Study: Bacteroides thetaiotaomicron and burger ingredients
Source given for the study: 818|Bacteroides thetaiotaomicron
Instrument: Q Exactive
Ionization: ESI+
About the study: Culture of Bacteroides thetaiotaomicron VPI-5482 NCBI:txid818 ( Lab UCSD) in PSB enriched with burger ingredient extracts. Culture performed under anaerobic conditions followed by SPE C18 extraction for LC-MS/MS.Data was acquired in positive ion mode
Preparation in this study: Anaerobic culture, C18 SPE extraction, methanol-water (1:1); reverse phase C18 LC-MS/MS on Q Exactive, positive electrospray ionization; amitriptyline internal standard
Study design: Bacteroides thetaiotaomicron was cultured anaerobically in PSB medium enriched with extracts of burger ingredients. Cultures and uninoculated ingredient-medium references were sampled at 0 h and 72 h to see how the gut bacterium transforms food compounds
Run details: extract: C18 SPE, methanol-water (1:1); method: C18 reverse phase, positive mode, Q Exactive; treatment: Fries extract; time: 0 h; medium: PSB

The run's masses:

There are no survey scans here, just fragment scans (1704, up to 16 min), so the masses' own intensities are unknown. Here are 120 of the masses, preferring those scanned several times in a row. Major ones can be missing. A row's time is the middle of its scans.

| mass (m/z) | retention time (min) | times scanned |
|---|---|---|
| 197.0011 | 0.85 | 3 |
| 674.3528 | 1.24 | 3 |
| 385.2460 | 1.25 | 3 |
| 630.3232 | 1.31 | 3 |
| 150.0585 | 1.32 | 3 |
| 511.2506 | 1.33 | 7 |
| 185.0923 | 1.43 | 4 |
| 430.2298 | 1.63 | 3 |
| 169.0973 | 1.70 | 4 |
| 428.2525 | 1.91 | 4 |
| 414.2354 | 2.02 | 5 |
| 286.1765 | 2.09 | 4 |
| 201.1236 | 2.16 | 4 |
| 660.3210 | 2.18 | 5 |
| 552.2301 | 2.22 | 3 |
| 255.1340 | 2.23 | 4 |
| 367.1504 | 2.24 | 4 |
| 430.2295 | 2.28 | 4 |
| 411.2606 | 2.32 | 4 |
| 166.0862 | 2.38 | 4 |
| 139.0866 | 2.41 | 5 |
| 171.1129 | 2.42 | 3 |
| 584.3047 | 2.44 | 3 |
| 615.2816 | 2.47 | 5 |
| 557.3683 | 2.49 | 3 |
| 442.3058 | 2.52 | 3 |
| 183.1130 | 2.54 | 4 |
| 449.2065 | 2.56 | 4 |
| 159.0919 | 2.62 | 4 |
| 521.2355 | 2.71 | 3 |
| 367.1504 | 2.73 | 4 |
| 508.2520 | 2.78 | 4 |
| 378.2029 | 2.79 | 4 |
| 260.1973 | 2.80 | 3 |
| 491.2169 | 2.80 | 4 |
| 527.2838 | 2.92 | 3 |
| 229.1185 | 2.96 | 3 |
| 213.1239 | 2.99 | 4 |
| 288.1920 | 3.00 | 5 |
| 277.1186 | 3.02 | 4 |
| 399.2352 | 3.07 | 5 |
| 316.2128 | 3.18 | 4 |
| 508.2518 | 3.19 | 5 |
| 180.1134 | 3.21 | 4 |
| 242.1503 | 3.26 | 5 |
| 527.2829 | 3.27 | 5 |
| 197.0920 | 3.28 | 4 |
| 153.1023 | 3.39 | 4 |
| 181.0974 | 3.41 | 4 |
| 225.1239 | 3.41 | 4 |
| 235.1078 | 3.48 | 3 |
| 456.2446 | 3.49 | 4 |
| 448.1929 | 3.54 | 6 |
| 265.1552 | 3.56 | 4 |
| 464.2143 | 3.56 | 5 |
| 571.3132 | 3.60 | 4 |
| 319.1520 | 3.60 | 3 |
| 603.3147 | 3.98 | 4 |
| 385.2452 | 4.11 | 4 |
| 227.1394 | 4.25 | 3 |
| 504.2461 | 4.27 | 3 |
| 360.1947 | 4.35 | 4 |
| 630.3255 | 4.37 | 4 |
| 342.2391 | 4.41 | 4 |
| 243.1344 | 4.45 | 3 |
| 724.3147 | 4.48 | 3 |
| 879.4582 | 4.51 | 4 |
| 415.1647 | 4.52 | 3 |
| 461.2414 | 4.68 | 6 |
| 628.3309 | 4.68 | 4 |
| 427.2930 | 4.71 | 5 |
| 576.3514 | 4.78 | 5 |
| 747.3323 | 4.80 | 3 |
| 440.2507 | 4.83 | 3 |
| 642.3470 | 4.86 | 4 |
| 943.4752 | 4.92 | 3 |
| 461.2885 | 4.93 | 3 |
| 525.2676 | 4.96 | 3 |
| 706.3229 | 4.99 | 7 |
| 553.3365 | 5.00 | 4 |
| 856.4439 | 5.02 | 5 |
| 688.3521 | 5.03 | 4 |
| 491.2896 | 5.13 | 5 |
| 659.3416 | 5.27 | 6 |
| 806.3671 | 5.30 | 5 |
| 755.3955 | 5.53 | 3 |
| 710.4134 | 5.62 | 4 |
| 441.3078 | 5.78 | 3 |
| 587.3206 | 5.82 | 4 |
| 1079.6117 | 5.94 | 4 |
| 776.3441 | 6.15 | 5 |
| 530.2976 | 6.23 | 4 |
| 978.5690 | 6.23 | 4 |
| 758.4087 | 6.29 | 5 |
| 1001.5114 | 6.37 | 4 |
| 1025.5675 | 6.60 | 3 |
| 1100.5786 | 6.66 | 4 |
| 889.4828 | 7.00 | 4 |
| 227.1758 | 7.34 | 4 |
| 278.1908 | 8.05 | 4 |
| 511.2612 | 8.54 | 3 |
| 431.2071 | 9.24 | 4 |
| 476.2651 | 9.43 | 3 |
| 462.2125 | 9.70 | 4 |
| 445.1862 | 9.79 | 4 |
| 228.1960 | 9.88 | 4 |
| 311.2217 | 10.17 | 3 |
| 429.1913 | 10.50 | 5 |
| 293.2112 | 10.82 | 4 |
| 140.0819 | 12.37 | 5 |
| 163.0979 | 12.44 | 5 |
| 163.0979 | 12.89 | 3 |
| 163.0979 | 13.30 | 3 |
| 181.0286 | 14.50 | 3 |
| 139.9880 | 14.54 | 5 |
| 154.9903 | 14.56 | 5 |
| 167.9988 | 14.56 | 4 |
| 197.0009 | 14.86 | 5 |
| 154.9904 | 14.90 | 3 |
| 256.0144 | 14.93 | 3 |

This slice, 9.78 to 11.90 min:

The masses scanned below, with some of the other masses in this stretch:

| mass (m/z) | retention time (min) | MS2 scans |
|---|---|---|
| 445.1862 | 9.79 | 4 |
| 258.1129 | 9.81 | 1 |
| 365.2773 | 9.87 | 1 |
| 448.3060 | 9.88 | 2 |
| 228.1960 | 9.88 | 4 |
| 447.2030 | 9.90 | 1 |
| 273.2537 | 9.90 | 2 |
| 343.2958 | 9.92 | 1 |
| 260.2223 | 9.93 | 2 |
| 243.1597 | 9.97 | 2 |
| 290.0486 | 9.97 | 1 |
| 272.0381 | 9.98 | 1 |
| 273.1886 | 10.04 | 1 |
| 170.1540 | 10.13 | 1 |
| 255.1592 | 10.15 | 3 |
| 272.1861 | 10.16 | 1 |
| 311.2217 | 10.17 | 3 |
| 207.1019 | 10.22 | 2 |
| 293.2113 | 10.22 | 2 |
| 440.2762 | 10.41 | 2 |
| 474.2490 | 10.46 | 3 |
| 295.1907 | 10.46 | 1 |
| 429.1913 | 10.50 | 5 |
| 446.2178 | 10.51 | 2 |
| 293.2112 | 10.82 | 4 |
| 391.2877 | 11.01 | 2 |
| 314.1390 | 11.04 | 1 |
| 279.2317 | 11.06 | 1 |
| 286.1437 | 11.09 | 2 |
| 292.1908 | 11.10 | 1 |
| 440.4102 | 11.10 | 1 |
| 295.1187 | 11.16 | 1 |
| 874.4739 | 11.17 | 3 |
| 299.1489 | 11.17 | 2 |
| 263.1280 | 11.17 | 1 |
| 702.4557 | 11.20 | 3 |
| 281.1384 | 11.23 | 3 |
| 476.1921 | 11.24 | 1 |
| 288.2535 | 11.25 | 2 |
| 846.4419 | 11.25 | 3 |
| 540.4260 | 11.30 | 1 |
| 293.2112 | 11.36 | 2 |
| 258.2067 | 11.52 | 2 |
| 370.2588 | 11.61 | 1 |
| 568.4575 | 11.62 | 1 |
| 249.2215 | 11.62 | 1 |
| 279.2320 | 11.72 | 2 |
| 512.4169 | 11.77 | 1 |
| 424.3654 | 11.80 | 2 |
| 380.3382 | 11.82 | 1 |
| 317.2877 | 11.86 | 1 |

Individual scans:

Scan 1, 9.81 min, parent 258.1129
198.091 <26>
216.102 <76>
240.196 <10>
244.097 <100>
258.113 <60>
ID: Assigned ions: 244.097 C14H14NO3+, 216.102 C13H14NO2+, 198.091 C13H12NO+. C15H16NO3+; most likely C15H15NO3 as [M+H]+. No structure assigned.

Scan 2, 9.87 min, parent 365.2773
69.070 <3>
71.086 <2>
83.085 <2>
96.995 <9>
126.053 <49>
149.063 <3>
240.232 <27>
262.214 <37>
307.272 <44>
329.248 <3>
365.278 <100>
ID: [M+Na]+ of C19H38N2O3: Lauramidopropyl betaine, CCCCCCCCCCCC(=O)NCCC[N+](C)(C)CC(=O)[O-], or an isomer much like it. Class: Carboxylic acids and derivatives.

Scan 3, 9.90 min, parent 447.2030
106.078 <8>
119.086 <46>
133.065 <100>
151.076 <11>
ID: Peaks explained: 133.065 C9H9O+, 119.086 C9H11+. C24H31O8+; most likely C24H30O8 as [M+H]+. No structure assigned.
Possible structures for C24H30O8 [M+H]+ (probability):
- COc1ccc(C2OC3COC(c4ccc(C)c(C)c4)OC3C(C(O)CO)O2)cc1OC (13%)
- COc1ccc(C2OCC3OC(c4ccc(C)c(C)c4)OC(C(O)CO)C3O2)cc1OC (9%)
- none of these (78%)

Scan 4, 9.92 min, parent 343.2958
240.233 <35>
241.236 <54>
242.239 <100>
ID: Elutes with scan 2, and the two masses fit one molecule, C19H38N2O3, as [M+Na]+ there and [M+H]+ here. So this ion is probably C19H39N2O3+.

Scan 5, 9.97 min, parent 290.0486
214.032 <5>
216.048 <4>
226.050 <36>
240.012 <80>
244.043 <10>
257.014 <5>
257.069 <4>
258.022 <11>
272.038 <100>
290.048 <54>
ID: C14H12NO4S+; most likely C14H11NO4S as [M+H]+. No structure assigned.

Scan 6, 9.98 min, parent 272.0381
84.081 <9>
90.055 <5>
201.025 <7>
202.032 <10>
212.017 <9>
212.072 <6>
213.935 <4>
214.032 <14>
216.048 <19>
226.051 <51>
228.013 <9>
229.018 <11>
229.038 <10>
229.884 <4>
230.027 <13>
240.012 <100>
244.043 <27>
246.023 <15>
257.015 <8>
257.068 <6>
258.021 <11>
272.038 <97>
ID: Comes out with scan 5, and the two masses fit one molecule, C14H11NO4S, as [M+H]+ there and [M+H-H2O]+ here. The ion is then C14H10NO3S+.

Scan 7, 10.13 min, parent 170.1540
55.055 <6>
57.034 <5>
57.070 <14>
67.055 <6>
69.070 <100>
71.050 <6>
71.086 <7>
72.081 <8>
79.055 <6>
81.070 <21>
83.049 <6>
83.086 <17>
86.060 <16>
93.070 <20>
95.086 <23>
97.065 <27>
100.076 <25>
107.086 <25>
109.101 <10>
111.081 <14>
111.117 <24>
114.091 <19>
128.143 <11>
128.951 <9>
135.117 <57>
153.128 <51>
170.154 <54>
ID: Assigned product ions: 153.128 C10H17O+, 135.117 C10H15+, 97.065 C6H9O+, 69.070 C5H9+. The ion is C10H20NO+.

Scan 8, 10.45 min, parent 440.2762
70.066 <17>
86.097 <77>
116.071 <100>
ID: C22H38N3O6+; most likely C22H37N3O6 as [M+H]+. No structure assigned. Class: Carboxylic acids and derivatives.

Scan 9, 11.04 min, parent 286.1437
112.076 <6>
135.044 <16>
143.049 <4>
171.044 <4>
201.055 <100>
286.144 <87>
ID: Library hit: Piperine; C17H19NO3; [M+H]+; O=C(C=CC=Cc1ccc2c(c1)OCO2)N1CCCCC1. Class: Alkaloids and derivatives.

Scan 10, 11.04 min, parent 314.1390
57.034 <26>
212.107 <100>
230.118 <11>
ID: Fragments: 230.118 C14H16NO2+, 212.107 C14H14NO+, 57.034 C3H5O+. C18H20NO4+; most likely C18H19NO4 as [M+H]+. No structure assigned.

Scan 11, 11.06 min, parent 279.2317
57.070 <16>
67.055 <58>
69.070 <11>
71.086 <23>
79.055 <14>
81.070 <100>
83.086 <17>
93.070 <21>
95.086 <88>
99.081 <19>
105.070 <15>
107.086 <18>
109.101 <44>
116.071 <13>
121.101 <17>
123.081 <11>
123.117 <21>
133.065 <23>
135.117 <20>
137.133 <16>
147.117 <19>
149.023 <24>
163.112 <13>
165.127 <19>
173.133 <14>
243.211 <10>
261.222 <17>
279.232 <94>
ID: The ion is C18H31O2+.

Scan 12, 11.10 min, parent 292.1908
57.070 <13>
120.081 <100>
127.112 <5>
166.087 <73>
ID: Neutral formula C17H25NO3 ([M+H]+); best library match Phe-C8:0, SMILES CCCCCCCC(=O)NC(Cc1ccccc1)C(=O)O.

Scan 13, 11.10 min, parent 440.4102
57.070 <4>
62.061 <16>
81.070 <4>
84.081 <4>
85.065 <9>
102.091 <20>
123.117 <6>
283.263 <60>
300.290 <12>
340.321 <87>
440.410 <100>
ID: Peaks explained: 340.321 C21H42NO2+, 283.263 C18H35O2+, 102.091 C5H12NO+, 62.061 C2H8NO+. C27H54NO3+; most likely C27H53NO3 as [M+H]+. No structure assigned.
Possible structures for C27H53NO3 [M+H]+ (probability):
- CCCCCCCCCCCCCCCC(=O)OCCN1C(C)(C)CC(O)CC1(C)C (in silico) (20%)
- none of these (80%)

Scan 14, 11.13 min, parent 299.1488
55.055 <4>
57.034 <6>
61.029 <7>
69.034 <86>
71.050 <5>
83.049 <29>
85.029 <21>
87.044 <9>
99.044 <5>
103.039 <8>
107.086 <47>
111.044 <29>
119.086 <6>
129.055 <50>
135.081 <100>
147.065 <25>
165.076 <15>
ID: C15H23O6+; most likely C15H22O6 as [M+H]+. No structure assigned.
Possible structures for C15H22O6 [M+H]+ (probability):
- Cc1ccc(C2OCC(O)C(C(O)C(O)CO)O2)cc1C (14%)
- Cc1ccc(C2OC(CO)C(O)C(C(O)CO)O2)cc1C (11%)
- Cc1ccc(C2OCC(O)C(C(O)C(O)CO)O2)c(C)c1 (5%)
- none of these (70%)

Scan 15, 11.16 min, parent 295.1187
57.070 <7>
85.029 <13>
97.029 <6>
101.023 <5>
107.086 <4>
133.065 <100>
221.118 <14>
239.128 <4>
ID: The ion is C15H19O6+.

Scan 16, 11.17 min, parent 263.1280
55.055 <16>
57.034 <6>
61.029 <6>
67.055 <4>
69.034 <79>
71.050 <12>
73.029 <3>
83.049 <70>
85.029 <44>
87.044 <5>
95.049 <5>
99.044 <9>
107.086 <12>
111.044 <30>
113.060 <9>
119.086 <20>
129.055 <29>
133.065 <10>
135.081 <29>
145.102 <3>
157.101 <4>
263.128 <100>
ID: Elutes with scan 14, and together they fit one molecule, C15H22O6, as [M+H]+ there and [M+H-2H2O]+ here. The ion is then C15H19O4+.

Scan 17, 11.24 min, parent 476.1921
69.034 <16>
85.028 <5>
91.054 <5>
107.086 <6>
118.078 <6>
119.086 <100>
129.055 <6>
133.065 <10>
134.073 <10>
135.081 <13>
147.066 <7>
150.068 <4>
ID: Formula C24H26O9 ([M+NH4]+), rings plus double bonds: 12. No structure assigned.

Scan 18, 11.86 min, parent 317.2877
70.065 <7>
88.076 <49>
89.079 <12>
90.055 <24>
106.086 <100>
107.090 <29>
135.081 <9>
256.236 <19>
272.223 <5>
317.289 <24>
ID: C18H38NO3+; most likely C18H37NO3 as [M+H]+. No structure assigned. What was isolated is the M+1 isotope of that ion.

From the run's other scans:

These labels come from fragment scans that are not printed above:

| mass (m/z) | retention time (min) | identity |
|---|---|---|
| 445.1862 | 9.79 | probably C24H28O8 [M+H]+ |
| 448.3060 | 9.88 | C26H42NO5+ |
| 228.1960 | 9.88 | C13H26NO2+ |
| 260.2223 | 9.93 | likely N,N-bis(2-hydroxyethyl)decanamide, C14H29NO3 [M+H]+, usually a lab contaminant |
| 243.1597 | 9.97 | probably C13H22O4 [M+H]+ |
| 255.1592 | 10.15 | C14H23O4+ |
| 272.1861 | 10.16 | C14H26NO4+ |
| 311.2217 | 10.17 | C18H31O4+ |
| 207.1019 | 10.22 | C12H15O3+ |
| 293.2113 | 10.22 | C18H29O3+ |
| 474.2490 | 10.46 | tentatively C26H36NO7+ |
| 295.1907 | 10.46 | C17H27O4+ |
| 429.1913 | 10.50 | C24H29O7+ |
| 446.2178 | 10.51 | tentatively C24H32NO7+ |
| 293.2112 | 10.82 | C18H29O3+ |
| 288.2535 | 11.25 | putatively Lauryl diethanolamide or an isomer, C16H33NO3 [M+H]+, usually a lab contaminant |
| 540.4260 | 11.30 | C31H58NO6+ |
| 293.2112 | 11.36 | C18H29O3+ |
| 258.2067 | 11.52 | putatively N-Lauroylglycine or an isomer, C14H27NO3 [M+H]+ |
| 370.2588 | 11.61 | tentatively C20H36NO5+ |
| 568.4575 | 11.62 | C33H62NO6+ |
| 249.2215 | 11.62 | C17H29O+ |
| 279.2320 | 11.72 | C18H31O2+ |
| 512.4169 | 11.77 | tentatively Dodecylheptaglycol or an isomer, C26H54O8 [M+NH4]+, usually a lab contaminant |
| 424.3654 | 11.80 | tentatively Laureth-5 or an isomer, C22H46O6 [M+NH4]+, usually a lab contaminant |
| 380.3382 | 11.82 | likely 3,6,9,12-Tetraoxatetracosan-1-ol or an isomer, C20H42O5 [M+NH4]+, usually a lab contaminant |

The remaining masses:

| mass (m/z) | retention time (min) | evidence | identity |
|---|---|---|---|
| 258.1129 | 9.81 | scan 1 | probably C15H15NO3 [M+H]+ |
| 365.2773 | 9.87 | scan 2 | Lauramidopropyl betaine or an isomer, C19H38N2O3 [M+Na]+, usually a lab contaminant |
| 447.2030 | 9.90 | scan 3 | probably C24H30O8 [M+H]+ |
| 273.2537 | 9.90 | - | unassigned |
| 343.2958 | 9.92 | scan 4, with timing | probably [M+H]+ of the molecule that gives 365.2773 (Lauramidopropyl betaine or an isomer), usually a lab contaminant |
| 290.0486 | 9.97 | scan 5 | probably C14H11NO4S [M+H]+ |
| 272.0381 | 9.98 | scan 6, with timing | probably [M+H-H2O]+ of the molecule that gives 290.0486 (C14H11NO4S) |
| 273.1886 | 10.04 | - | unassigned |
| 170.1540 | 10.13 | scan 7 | C10H20NO+ |
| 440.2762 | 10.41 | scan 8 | probably C22H37N3O6 [M+H]+ |
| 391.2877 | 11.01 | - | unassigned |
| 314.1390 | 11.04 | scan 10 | probably C18H19NO4 [M+H]+ |
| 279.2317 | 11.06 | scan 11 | C18H31O2+ |
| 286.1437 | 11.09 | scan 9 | putatively Piperine, C17H19NO3 [M+H]+ |
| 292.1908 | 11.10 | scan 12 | putatively Phe-C8:0, C17H25NO3 [M+H]+ |
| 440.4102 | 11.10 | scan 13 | probably C27H53NO3 [M+H]+ |
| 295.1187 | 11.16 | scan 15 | C15H19O6+ |
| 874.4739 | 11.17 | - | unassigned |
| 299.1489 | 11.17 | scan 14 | probably C15H22O6 [M+H]+ |
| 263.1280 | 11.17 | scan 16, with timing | probably [M+H-2H2O]+ of the molecule that gives 299.1489 (C15H22O6) |
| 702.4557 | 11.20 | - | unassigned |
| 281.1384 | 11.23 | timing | probably [M+H-H2O]+ of the molecule that gives 299.1489 (C15H22O6) |
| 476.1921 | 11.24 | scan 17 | probably C24H26O9 [M+NH4]+ |
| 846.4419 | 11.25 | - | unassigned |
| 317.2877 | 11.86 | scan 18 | perhaps an isotope peak of C18H38NO3+ |

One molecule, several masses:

- At 9.87 min, 2 masses probably come from one molecule, Lauramidopropyl betaine or an isomer (C19H38N2O3), usually a lab contaminant: 365.2773 [M+Na]+ and 343.2958 [M+H]+.
- At 9.97 min, 2 masses probably come from one molecule, C14H11NO4S: 290.0486 [M+H]+ and 272.0381 [M+H-H2O]+.
- At 11.17 min, 3 masses probably come from one molecule, C15H22O6: 299.1489 [M+H]+, 281.1384 [M+H-H2O]+ and 263.1280 [M+H-2H2O]+.